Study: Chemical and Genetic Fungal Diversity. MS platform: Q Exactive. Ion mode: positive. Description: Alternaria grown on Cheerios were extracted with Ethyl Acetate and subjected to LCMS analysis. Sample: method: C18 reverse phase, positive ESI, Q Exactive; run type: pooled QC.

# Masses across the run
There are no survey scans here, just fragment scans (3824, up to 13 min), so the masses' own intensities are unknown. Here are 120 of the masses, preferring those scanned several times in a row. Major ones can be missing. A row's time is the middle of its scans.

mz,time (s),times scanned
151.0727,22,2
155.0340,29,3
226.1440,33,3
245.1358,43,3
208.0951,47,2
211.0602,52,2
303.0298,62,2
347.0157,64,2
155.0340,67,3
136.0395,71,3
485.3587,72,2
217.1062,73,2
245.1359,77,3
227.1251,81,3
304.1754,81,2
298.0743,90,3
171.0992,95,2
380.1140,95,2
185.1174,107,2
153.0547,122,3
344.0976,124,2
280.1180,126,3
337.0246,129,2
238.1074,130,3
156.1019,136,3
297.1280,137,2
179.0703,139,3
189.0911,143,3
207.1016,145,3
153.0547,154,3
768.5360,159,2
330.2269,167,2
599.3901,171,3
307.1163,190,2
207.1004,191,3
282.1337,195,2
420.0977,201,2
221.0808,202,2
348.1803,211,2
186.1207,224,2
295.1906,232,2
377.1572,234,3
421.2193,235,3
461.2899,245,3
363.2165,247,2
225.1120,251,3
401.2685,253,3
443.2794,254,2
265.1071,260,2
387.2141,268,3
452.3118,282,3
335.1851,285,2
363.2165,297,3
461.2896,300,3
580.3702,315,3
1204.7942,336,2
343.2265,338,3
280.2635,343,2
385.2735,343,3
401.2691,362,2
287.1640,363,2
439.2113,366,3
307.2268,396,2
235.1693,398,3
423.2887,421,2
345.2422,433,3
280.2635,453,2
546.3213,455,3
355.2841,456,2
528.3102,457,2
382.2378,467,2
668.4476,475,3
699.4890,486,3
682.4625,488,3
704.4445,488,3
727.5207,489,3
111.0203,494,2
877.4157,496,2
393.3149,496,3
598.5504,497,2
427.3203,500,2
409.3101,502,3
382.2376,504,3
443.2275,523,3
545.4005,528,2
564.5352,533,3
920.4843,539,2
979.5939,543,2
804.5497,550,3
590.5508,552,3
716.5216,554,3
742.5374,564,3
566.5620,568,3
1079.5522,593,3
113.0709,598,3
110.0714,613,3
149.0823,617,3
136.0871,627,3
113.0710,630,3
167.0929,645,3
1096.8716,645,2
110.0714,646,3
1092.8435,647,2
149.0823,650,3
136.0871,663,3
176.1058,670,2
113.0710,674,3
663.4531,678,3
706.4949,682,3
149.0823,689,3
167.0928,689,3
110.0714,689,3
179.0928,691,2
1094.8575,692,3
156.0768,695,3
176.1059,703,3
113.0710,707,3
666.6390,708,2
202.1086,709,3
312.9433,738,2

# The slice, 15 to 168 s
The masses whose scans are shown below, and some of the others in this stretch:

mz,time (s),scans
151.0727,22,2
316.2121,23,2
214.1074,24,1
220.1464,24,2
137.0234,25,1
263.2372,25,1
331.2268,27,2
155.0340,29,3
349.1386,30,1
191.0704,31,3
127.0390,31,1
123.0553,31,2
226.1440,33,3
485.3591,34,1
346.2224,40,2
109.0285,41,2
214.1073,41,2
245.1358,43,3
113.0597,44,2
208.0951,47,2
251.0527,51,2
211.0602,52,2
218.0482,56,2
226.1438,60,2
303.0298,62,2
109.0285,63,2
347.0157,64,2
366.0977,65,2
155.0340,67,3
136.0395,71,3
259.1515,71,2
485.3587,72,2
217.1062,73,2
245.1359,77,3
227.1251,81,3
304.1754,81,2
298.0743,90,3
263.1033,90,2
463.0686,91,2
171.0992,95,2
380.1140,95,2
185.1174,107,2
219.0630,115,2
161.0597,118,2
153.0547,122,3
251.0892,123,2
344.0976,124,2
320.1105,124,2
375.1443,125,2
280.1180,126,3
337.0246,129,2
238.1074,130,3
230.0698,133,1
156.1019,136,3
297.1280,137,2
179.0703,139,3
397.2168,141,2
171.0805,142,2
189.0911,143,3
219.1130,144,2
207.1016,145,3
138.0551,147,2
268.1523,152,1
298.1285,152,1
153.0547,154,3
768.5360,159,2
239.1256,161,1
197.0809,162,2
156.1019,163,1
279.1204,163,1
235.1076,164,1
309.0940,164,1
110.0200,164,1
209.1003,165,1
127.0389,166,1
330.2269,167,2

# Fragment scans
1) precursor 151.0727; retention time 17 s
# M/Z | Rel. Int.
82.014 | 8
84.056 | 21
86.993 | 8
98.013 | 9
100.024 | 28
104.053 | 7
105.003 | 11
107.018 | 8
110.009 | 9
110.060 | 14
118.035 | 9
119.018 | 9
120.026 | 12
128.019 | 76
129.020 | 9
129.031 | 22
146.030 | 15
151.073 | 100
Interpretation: Small ions: 110.060 C6H8NO+, 84.056 C3H6N3+. Formula: undetermined. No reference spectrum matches.

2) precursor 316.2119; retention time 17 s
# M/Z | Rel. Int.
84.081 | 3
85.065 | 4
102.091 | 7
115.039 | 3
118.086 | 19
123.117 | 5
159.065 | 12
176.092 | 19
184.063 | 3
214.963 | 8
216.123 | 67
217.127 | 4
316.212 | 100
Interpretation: Tentatively COC(=O)CCC(=O)OCCN1C(C)(C)CC(O)CC1(C)C (C16H29NO5, [M+H]+).
Structure candidates for C16H29NO5 [M+H]+, most likely first:
  COC(=O)CCC(=O)OCCN1C(C)(C)CC(O)CC1(C)C (0.62)
  C=C(CC(=O)OC)OOCCN1C(C)(C)CC(O)CC1(C)C (0.06)
  COC(=O)CCC(=O)OCCN1C(C)(C)CCC(O)C1(C)C (0.03)
  none of these (0.29)
Peak formulas, by exact mass:
  m/z 84.081 C5H10N+
  m/z 85.065 C5H9O+
  m/z 102.091 C5H12NO+
  m/z 115.039 C5H7O3+
  m/z 118.086 C5H12NO2+
  m/z 123.117 C9H15+
  m/z 159.065 C7H11O4+
  m/z 176.092 C7H14NO4+
  m/z 216.123 C10H18NO4+
  m/z 316.212 C16H30NO5+ (precursor)

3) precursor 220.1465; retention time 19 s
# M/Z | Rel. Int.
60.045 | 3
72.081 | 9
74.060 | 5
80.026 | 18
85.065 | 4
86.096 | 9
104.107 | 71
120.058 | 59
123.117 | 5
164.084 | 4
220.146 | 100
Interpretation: Likely formula C11H22ClNO ([M+H]+, ion C11H23ClNO+).
Structure candidates for C11H22ClNO [M+H]+, most likely first:
  CC1(C)CC(O)CC(C)(C)N1CCCl (in silico) (0.13)
  none of these (0.87)
Peak formulas, by exact mass:
  m/z 60.045 C2H6NO+
  m/z 72.081 C4H10N+
  m/z 74.060 C3H8NO+
  m/z 80.026 C2H7ClN+
  m/z 85.065 C5H9O+
  m/z 86.096 C5H12N+
  m/z 104.107 C5H14NO+
  m/z 120.058 C5H11ClN+
  m/z 123.117 C9H15+
  m/z 164.084 C7H15ClNO+
  m/z 220.146 C11H23ClNO+ (precursor)

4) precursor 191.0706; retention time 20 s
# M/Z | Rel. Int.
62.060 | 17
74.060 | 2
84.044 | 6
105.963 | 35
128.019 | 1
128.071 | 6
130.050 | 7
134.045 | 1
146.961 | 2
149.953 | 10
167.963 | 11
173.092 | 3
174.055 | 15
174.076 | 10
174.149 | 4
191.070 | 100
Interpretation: Ion formula probably C11H11O3+. A better scan would help confirm this.

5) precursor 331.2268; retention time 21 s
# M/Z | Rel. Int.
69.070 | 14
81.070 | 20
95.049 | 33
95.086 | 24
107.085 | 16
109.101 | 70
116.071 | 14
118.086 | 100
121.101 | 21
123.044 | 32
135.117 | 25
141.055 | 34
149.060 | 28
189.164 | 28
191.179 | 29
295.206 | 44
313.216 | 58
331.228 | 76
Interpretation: Precursor loses H2O to 313.216, 2 H2O to 295.206. Small ions: 141.055 C7H9O3+, 135.117 C10H15+, 123.044 C7H7O2+, 121.101 C9H13+, 118.086 C5H12NO2+, 116.071 C5H10NO2+, 109.101 C8H13+, 107.085 C8H11+, 95.086 C7H11+, 95.049 C6H7O+, 81.070 C6H9+, 69.070 C5H9+. Formula: undetermined. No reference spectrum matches.

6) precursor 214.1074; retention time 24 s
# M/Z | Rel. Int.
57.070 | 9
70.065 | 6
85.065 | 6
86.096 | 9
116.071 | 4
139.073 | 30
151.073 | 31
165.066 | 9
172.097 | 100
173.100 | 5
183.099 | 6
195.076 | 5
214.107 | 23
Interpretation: Likely formula C10H15NO4 ([M+H]+, ion C10H16NO4+).
Peak formulas, by exact mass:
  m/z 57.070 C4H9+
  m/z 70.065 C4H8N+
  m/z 85.065 C5H9O+
  m/z 86.096 C5H12N+
  m/z 116.071 C5H10NO2+
  m/z 172.097 C8H14NO3+
  m/z 214.107 C10H16NO4+ (precursor)

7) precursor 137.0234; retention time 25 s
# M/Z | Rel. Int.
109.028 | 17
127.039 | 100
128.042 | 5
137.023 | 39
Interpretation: Composition C7H5O3+; not identified further.

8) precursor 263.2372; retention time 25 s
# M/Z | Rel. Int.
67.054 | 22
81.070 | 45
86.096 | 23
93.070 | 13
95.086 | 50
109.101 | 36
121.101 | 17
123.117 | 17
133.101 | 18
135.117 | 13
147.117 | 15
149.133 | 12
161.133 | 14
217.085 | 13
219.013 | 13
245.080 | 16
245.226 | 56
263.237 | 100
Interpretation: Precursor loses H2O to 245.226. Small ions: 161.133 C12H17+, 149.133 C11H17+, 147.117 C11H15+, 135.117 C10H15+, 133.101 C10H13+, 123.117 C9H15+, 121.101 C9H13+, 109.101 C8H13+, 95.086 C7H11+, 93.070 C7H9+, 81.070 C6H9+, 67.054 C5H7+. Formula: undetermined. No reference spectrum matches.

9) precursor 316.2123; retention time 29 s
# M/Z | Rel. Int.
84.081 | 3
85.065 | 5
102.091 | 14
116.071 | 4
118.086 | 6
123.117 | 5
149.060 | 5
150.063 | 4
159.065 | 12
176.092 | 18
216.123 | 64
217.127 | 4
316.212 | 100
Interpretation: Tentatively COC(=O)CCC(=O)OCCN1C(C)(C)CC(O)CC1(C)C (C16H29NO5, [M+H]+).
Structure candidates for C16H29NO5 [M+H]+, most likely first:
  COC(=O)CCC(=O)OCCN1C(C)(C)CC(O)CC1(C)C (0.63)
  C=C(CC(=O)OC)OOCCN1C(C)(C)CC(O)CC1(C)C (0.06)
  COC(=O)CCC(=O)OCCN1C(C)(C)CCC(O)C1(C)C (0.03)
  none of these (0.28)
Peak formulas, by exact mass:
  m/z 84.081 C5H10N+
  m/z 85.065 C5H9O+
  m/z 102.091 C5H12NO+
  m/z 116.071 C5H10NO2+
  m/z 118.086 C5H12NO2+
  m/z 123.117 C9H15+
  m/z 149.060 C9H9O2+
  m/z 159.065 C7H11O4+
  m/z 176.092 C7H14NO4+
  m/z 216.123 C10H18NO4+
  m/z 316.212 C16H30NO5+ (precursor)

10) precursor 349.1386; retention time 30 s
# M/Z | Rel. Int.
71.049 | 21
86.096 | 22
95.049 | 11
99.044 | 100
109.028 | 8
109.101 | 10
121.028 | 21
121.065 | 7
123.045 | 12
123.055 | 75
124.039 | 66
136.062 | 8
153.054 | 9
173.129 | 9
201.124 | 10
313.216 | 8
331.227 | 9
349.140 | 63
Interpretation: Ion formula probably C17H21N2O6+.
Peak formulas, by exact mass:
  m/z 71.049 C4H7O+
  m/z 86.096 C5H12N+
  m/z 95.049 C6H7O+
  m/z 99.044 C5H7O2+
  m/z 109.028 C6H5O2+
  m/z 109.101 C8H13+
  m/z 121.028 C7H5O2+
  m/z 121.065 C8H9O+
  m/z 123.045 C7H7O2+
  m/z 123.055 C6H7N2O+
  m/z 124.039 C6H6NO2+
  m/z 153.054 C8H9O3+
  m/z 201.124 C9H17N2O3+
  m/z 349.140 C17H21N2O6+ (precursor)

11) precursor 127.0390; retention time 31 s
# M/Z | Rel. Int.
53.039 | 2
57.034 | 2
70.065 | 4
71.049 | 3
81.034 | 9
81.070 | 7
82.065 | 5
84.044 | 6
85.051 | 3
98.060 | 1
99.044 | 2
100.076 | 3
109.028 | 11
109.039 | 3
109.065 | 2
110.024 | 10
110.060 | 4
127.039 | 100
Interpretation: Precursor loses H2O to 109.028, CO to 99.044, CH2O2 to 81.034, C2H2O3 to 53.039. Small ions: 109.028 C6H5O2+, 99.044 C5H7O2+, 81.034 C5H5O+, 71.049 C4H7O+, 57.034 C3H5O+, 53.039 C4H5+. Formula: undetermined. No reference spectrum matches.

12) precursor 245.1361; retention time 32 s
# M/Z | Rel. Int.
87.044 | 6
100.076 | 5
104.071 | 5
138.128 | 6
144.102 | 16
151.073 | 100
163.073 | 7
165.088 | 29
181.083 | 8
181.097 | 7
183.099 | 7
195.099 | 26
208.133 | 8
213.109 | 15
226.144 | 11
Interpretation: Ion formula probably C8H17N6O3+. A better scan would help confirm this.
Structure candidates for C8H16N6O3 [M+H]+, most likely first:
  COCNc1nc(NCO)nc(NCOC)n1 (0.21)
  COCN(COC)c1nc(N)nc(NCO)n1 (0.10)
  none of these (0.69)
Peak formulas, by exact mass:
  m/z 87.044 C4H7O2+
  m/z 100.076 C5H10NO+
  m/z 104.071 C4H10NO2+
  m/z 163.073 C6H7N6+
  m/z 165.088 C6H9N6+
  m/z 181.083 C6H9N6O+
  m/z 183.099 C6H11N6O+
  m/z 195.099 C7H11N6O+
  m/z 213.109 C7H13N6O2+

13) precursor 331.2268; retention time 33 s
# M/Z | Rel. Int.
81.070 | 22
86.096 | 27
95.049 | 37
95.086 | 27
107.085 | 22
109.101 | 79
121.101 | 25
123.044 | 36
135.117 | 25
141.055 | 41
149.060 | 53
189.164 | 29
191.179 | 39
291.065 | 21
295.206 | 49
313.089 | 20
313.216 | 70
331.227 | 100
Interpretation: Precursor loses H2O to 313.216, 2 H2O to 295.206. Small ions: 141.055 C7H9O3+, 135.117 C10H15+, 123.044 C7H7O2+, 121.101 C9H13+, 109.101 C8H13+, 107.085 C8H11+, 95.086 C7H11+, 95.049 C6H7O+, 86.096 C5H12N+, 81.070 C6H9+. Often a marker: 86.096 (leucine or isoleucine immonium); isomers are possible. Formula: undetermined. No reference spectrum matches.

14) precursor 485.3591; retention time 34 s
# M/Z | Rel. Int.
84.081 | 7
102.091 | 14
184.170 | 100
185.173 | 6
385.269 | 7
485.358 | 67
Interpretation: Ion formula probably C26H49N2O6+.
Structure candidates for C26H48N2O6 [M+H]+, most likely first:
  CC1(C)CC(O)CC(C)(C)N1CCOC(=O)CCC(=O)OCCN1C(C)(C)CC(O)CC1(C)C (in silico) (0.16)
  none of these (0.84)
Peak formulas, by exact mass:
  m/z 84.081 C5H10N+
  m/z 102.091 C5H12NO+
  m/z 184.170 C11H22NO+
  m/z 385.269 C20H37N2O5+
  m/z 485.358 C26H49N2O6+ (precursor)

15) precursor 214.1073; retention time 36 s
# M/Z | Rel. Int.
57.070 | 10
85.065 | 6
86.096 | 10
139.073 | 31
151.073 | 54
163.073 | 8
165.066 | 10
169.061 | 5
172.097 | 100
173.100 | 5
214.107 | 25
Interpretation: Likely formula C10H15NO4 ([M+H]+, ion C10H16NO4+).
Peak formulas, by exact mass:
  m/z 57.070 C4H9+
  m/z 85.065 C5H9O+
  m/z 86.096 C5H12N+
  m/z 172.097 C8H14NO3+
  m/z 214.107 C10H16NO4+ (precursor)

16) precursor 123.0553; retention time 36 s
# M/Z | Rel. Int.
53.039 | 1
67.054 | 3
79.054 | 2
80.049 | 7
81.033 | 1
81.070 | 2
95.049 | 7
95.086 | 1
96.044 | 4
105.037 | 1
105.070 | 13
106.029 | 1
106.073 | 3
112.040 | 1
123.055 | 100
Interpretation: Composition C6H7N2O+; not identified further.

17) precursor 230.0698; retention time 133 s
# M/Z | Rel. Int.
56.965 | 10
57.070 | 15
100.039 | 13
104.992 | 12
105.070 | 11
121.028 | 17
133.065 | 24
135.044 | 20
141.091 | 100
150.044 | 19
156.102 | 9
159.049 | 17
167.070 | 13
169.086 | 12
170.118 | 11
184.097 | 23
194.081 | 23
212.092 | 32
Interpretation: Small ions: 169.086 C9H13O3+, 167.070 C9H11O3+, 156.102 C8H14NO2+, 141.091 C8H13O2+, 100.039 C4H6NO2+, 57.070 C4H9+. Formula: undetermined. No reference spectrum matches.

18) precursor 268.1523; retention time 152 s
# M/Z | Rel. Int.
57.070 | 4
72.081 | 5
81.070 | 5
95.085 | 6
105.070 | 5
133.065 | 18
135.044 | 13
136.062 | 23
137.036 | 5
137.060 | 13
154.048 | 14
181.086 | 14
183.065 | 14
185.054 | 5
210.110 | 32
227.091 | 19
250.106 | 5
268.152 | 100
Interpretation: Likely formula C12H23NO4 ([M+Na]+, ion C12H23NNaO4+). This ion alone may not settle the call.
Peak formulas, by exact mass:
  m/z 57.070 C4H9+
  m/z 72.081 C4H10N+
  m/z 81.070 C6H9+
  m/z 95.085 C7H11+
  m/z 105.070 C8H9+
  m/z 133.065 C9H9O+
  m/z 135.044 C8H7O2+
  m/z 137.060 C8H9O2+
  m/z 154.048 C5H9NNaO3+
  m/z 181.086 C10H13O3+
  m/z 210.110 C9H17NNaO3+
  m/z 268.152 C12H23NNaO4+ (precursor)

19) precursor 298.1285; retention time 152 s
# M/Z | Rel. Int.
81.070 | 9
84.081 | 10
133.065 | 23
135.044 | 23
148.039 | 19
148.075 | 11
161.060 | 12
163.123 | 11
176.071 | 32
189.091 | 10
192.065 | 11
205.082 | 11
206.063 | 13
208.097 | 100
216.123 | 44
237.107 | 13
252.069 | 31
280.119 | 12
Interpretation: Ion formula probably C14H20NO6+.
Peak formulas, by exact mass:
  m/z 81.070 C6H9+
  m/z 84.081 C5H10N+
  m/z 133.065 C9H9O+
  m/z 135.044 C8H7O2+
  m/z 148.039 C8H6NO2+
  m/z 148.075 C9H10NO+
  m/z 161.060 C10H9O2+
  m/z 176.071 C10H10NO2+
  m/z 189.091 C12H13O2+
  m/z 192.065 C10H10NO3+
  m/z 208.097 C11H14NO3+
  m/z 216.123 C10H18NO4+
  m/z 280.119 C14H18NO5+

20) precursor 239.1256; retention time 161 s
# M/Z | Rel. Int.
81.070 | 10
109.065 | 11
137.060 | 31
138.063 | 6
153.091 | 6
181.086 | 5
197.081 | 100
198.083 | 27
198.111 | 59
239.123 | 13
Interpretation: Composition C11H20NaO4+; not identified further. This ion alone may not settle the call. Some main peaks are unassigned, so the spectrum may be mixed.

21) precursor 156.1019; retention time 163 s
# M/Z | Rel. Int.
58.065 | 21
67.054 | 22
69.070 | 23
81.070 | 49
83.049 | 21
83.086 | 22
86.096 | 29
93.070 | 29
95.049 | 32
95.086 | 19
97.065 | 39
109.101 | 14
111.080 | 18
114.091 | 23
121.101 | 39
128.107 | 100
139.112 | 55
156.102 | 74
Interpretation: [M+H]+ of C8H13NO2; a weak lead is Bemegride, CCC1(C)CC(=O)NC(=O)C1 or something close to it.
Structure candidates for C8H13NO2 [M+H]+, most likely first:
  Bemegride, CCC1(C)CC(=O)NC(=O)C1 (0.35)
  3,3-diethylpyrrolidine-2,5-dione, CCC1(CC)CC(=O)NC1=O (0.05)
  none of these (0.60)
Peak formulas, by exact mass:
  m/z 58.065 C3H8N+
  m/z 67.054 C5H7+
  m/z 69.070 C5H9+
  m/z 81.070 C6H9+
  m/z 83.049 C5H7O+
  m/z 83.086 C6H11+
  m/z 86.096 C5H12N+
  m/z 93.070 C7H9+
  m/z 95.049 C6H7O+
  m/z 95.086 C7H11+
  m/z 97.065 C6H9O+
  m/z 111.080 C7H11O+
  m/z 114.091 C6H12NO+
  m/z 128.107 C7H14NO+
  m/z 156.102 C8H14NO2+ (precursor)

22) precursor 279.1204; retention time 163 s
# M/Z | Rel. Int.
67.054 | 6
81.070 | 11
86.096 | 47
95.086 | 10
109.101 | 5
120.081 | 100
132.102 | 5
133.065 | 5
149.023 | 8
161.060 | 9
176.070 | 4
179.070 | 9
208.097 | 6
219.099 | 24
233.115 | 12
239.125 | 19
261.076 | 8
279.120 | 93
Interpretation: Precursor loses CH2O2 to 233.115, C2H4O2 to 219.099. Small ions: 120.081 C8H10N+, 109.101 C8H13+, 95.086 C7H11+, 86.096 C5H12N+, 81.070 C6H9+, 67.054 C5H7+. Often a marker: 120.081 (phenylalanine immonium), 86.096 (leucine or isoleucine immonium); isomers are possible. Formula: undetermined. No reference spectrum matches.

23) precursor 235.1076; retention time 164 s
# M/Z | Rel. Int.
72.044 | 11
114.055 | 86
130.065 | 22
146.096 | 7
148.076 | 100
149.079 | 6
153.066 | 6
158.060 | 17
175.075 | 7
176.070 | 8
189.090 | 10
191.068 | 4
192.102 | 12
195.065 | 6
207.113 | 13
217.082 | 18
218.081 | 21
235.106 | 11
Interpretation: [M+H]+ of C12H14N2O3; a weak lead is N-[3-(2-formamidophenyl)-3-oxopropyl]acetamide, CC(=O)NCCC(=O)c1ccccc1NC=O or something close to it.
Structure candidates for C12H14N2O3 [M+H]+, most likely first:
  N-[3-(2-formamidophenyl)-3-oxopropyl]acetamide, CC(=O)NCCC(=O)c1ccccc1NC=O (0.38)
  none of these (0.62)
Peak formulas, by exact mass:
  m/z 72.044 C3H6NO+
  m/z 114.055 C5H8NO2+
  m/z 130.065 C9H8N+
  m/z 146.096 C10H12N+
  m/z 148.076 C9H10NO+
  m/z 153.066 C7H9N2O2+
  m/z 158.060 C10H8NO+
  m/z 175.075 C11H11O2+
  m/z 176.070 C10H10NO2+
  m/z 192.102 C11H14NO2+
  m/z 207.113 C11H15N2O2+
  m/z 218.081 C12H12NO3+
  m/z 235.106 C12H15N2O3+ (precursor)

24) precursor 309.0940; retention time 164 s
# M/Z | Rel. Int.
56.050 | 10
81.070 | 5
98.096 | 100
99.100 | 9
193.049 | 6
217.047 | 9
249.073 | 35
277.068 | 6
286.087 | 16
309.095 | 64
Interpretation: Likely formula C13H18O7 ([M+Na]+, ion C13H18NaO7+).

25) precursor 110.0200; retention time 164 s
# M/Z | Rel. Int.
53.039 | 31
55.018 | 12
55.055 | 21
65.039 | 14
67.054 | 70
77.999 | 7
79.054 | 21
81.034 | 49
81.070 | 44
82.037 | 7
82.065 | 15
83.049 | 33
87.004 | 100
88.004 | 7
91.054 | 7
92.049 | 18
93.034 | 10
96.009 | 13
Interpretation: Small ions: 65.039 C5H5+, 55.018 C3H3O+. Formula: undetermined. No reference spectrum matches.

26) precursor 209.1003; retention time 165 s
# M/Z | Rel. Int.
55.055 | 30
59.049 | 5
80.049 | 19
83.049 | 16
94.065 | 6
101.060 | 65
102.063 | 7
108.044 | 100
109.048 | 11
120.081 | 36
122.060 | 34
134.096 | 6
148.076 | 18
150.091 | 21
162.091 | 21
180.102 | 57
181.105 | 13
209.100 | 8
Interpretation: Composition C11H14NO3+; not identified further. The selected precursor is its M+1 isotope peak.

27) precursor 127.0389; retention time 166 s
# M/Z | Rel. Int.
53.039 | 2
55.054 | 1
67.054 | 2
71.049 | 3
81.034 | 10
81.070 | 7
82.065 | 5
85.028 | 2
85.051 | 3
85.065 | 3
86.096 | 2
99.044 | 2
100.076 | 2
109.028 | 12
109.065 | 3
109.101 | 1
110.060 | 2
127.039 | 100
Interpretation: Precursor loses H2O to 109.028, CO to 99.044, CH2O2 to 81.034, C2H2O3 to 53.039. Small ions: 109.028 C6H5O2+, 99.044 C5H7O2+, 85.028 C4H5O2+, 81.034 C5H5O+, 71.049 C4H7O+, 67.054 C5H7+, 55.054 C4H7+, 53.039 C4H5+. Formula: undetermined. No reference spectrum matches.

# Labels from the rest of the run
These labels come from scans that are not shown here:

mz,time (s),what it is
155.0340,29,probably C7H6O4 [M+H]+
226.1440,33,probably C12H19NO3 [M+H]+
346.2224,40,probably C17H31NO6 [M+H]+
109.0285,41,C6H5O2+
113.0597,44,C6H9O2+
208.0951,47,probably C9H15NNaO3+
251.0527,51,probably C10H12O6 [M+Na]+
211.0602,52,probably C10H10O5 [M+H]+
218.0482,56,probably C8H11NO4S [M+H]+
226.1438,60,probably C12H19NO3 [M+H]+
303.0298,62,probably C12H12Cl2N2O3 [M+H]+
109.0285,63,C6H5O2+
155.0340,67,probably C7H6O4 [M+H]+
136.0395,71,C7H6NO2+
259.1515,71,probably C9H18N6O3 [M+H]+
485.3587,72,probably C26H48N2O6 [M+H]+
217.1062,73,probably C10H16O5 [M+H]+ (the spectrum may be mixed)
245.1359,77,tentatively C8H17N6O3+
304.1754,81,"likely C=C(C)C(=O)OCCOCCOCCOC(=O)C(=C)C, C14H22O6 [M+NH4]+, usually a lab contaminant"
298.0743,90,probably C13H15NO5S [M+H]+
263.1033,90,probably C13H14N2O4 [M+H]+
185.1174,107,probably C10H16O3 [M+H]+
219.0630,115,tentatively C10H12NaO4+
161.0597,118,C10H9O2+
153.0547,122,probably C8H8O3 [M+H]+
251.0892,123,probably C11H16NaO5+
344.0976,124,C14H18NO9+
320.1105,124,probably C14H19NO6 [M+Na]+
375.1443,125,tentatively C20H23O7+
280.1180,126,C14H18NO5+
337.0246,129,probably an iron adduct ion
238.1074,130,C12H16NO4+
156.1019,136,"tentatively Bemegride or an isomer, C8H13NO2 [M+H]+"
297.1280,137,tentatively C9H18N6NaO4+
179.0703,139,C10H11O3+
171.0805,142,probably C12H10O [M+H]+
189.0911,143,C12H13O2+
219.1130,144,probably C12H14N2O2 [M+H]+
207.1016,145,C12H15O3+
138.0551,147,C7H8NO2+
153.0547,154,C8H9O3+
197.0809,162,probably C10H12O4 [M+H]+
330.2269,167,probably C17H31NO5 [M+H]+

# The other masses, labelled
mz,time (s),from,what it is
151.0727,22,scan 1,unassigned
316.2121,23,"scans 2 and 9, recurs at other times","tentatively COC(=O)CCC(=O)OCCN1C(C)(C)CC(O)CC1(C)C, C16H29NO5 [M+H]+, usually a lab contaminant (perhaps background, or a peak's tail)"
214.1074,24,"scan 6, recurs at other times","probably C10H15NO4 [M+H]+ (perhaps background, or a peak's tail)"
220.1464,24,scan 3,probably C11H22ClNO [M+H]+
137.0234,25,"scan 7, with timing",probably [M+H-H2O]+ of the molecule that gives 155.0340 (C7H6O4)
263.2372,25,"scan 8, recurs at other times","unassigned (perhaps background, or a peak's tail)"
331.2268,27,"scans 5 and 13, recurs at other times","unassigned (perhaps background, or a peak's tail)"
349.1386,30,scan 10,tentatively C17H21N2O6+
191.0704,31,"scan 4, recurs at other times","tentatively C11H11O3+ (perhaps background, or a peak's tail)"
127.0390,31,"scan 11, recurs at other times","unassigned (perhaps background, or a peak's tail)"
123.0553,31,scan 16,probably C6H7N2O+
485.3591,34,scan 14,tentatively C26H49N2O6+
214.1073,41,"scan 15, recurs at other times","probably C10H15NO4 [M+H]+ (perhaps background, or a peak's tail)"
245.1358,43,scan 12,tentatively C8H17N6O3+
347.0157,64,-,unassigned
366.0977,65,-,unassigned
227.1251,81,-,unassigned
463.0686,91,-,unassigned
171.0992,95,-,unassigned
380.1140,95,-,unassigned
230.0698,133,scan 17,unassigned
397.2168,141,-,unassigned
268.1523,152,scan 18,probably C12H23NO4 [M+Na]+
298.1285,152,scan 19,tentatively C14H20NO6+
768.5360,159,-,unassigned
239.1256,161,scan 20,probably C11H20NaO4+ (the spectrum may be mixed)
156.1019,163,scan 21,"tentatively Bemegride or an isomer, C8H13NO2 [M+H]+"
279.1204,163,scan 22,unassigned
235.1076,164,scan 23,"tentatively N-[3-(2-formamidophenyl)-3-oxopropyl]acetamide or an isomer, C12H14N2O3 [M+H]+"
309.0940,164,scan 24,probably C13H18O7 [M+Na]+
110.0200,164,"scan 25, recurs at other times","unassigned (perhaps background, or a peak's tail)"
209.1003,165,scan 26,perhaps an isotope peak of C11H14NO3+
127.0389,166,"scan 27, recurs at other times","unassigned (perhaps background, or a peak's tail)"

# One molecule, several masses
- At 29 s, 2 masses probably come from one molecule, C7H6O4: 155.0340 [M+H]+ and 137.0234 [M+H-H2O]+.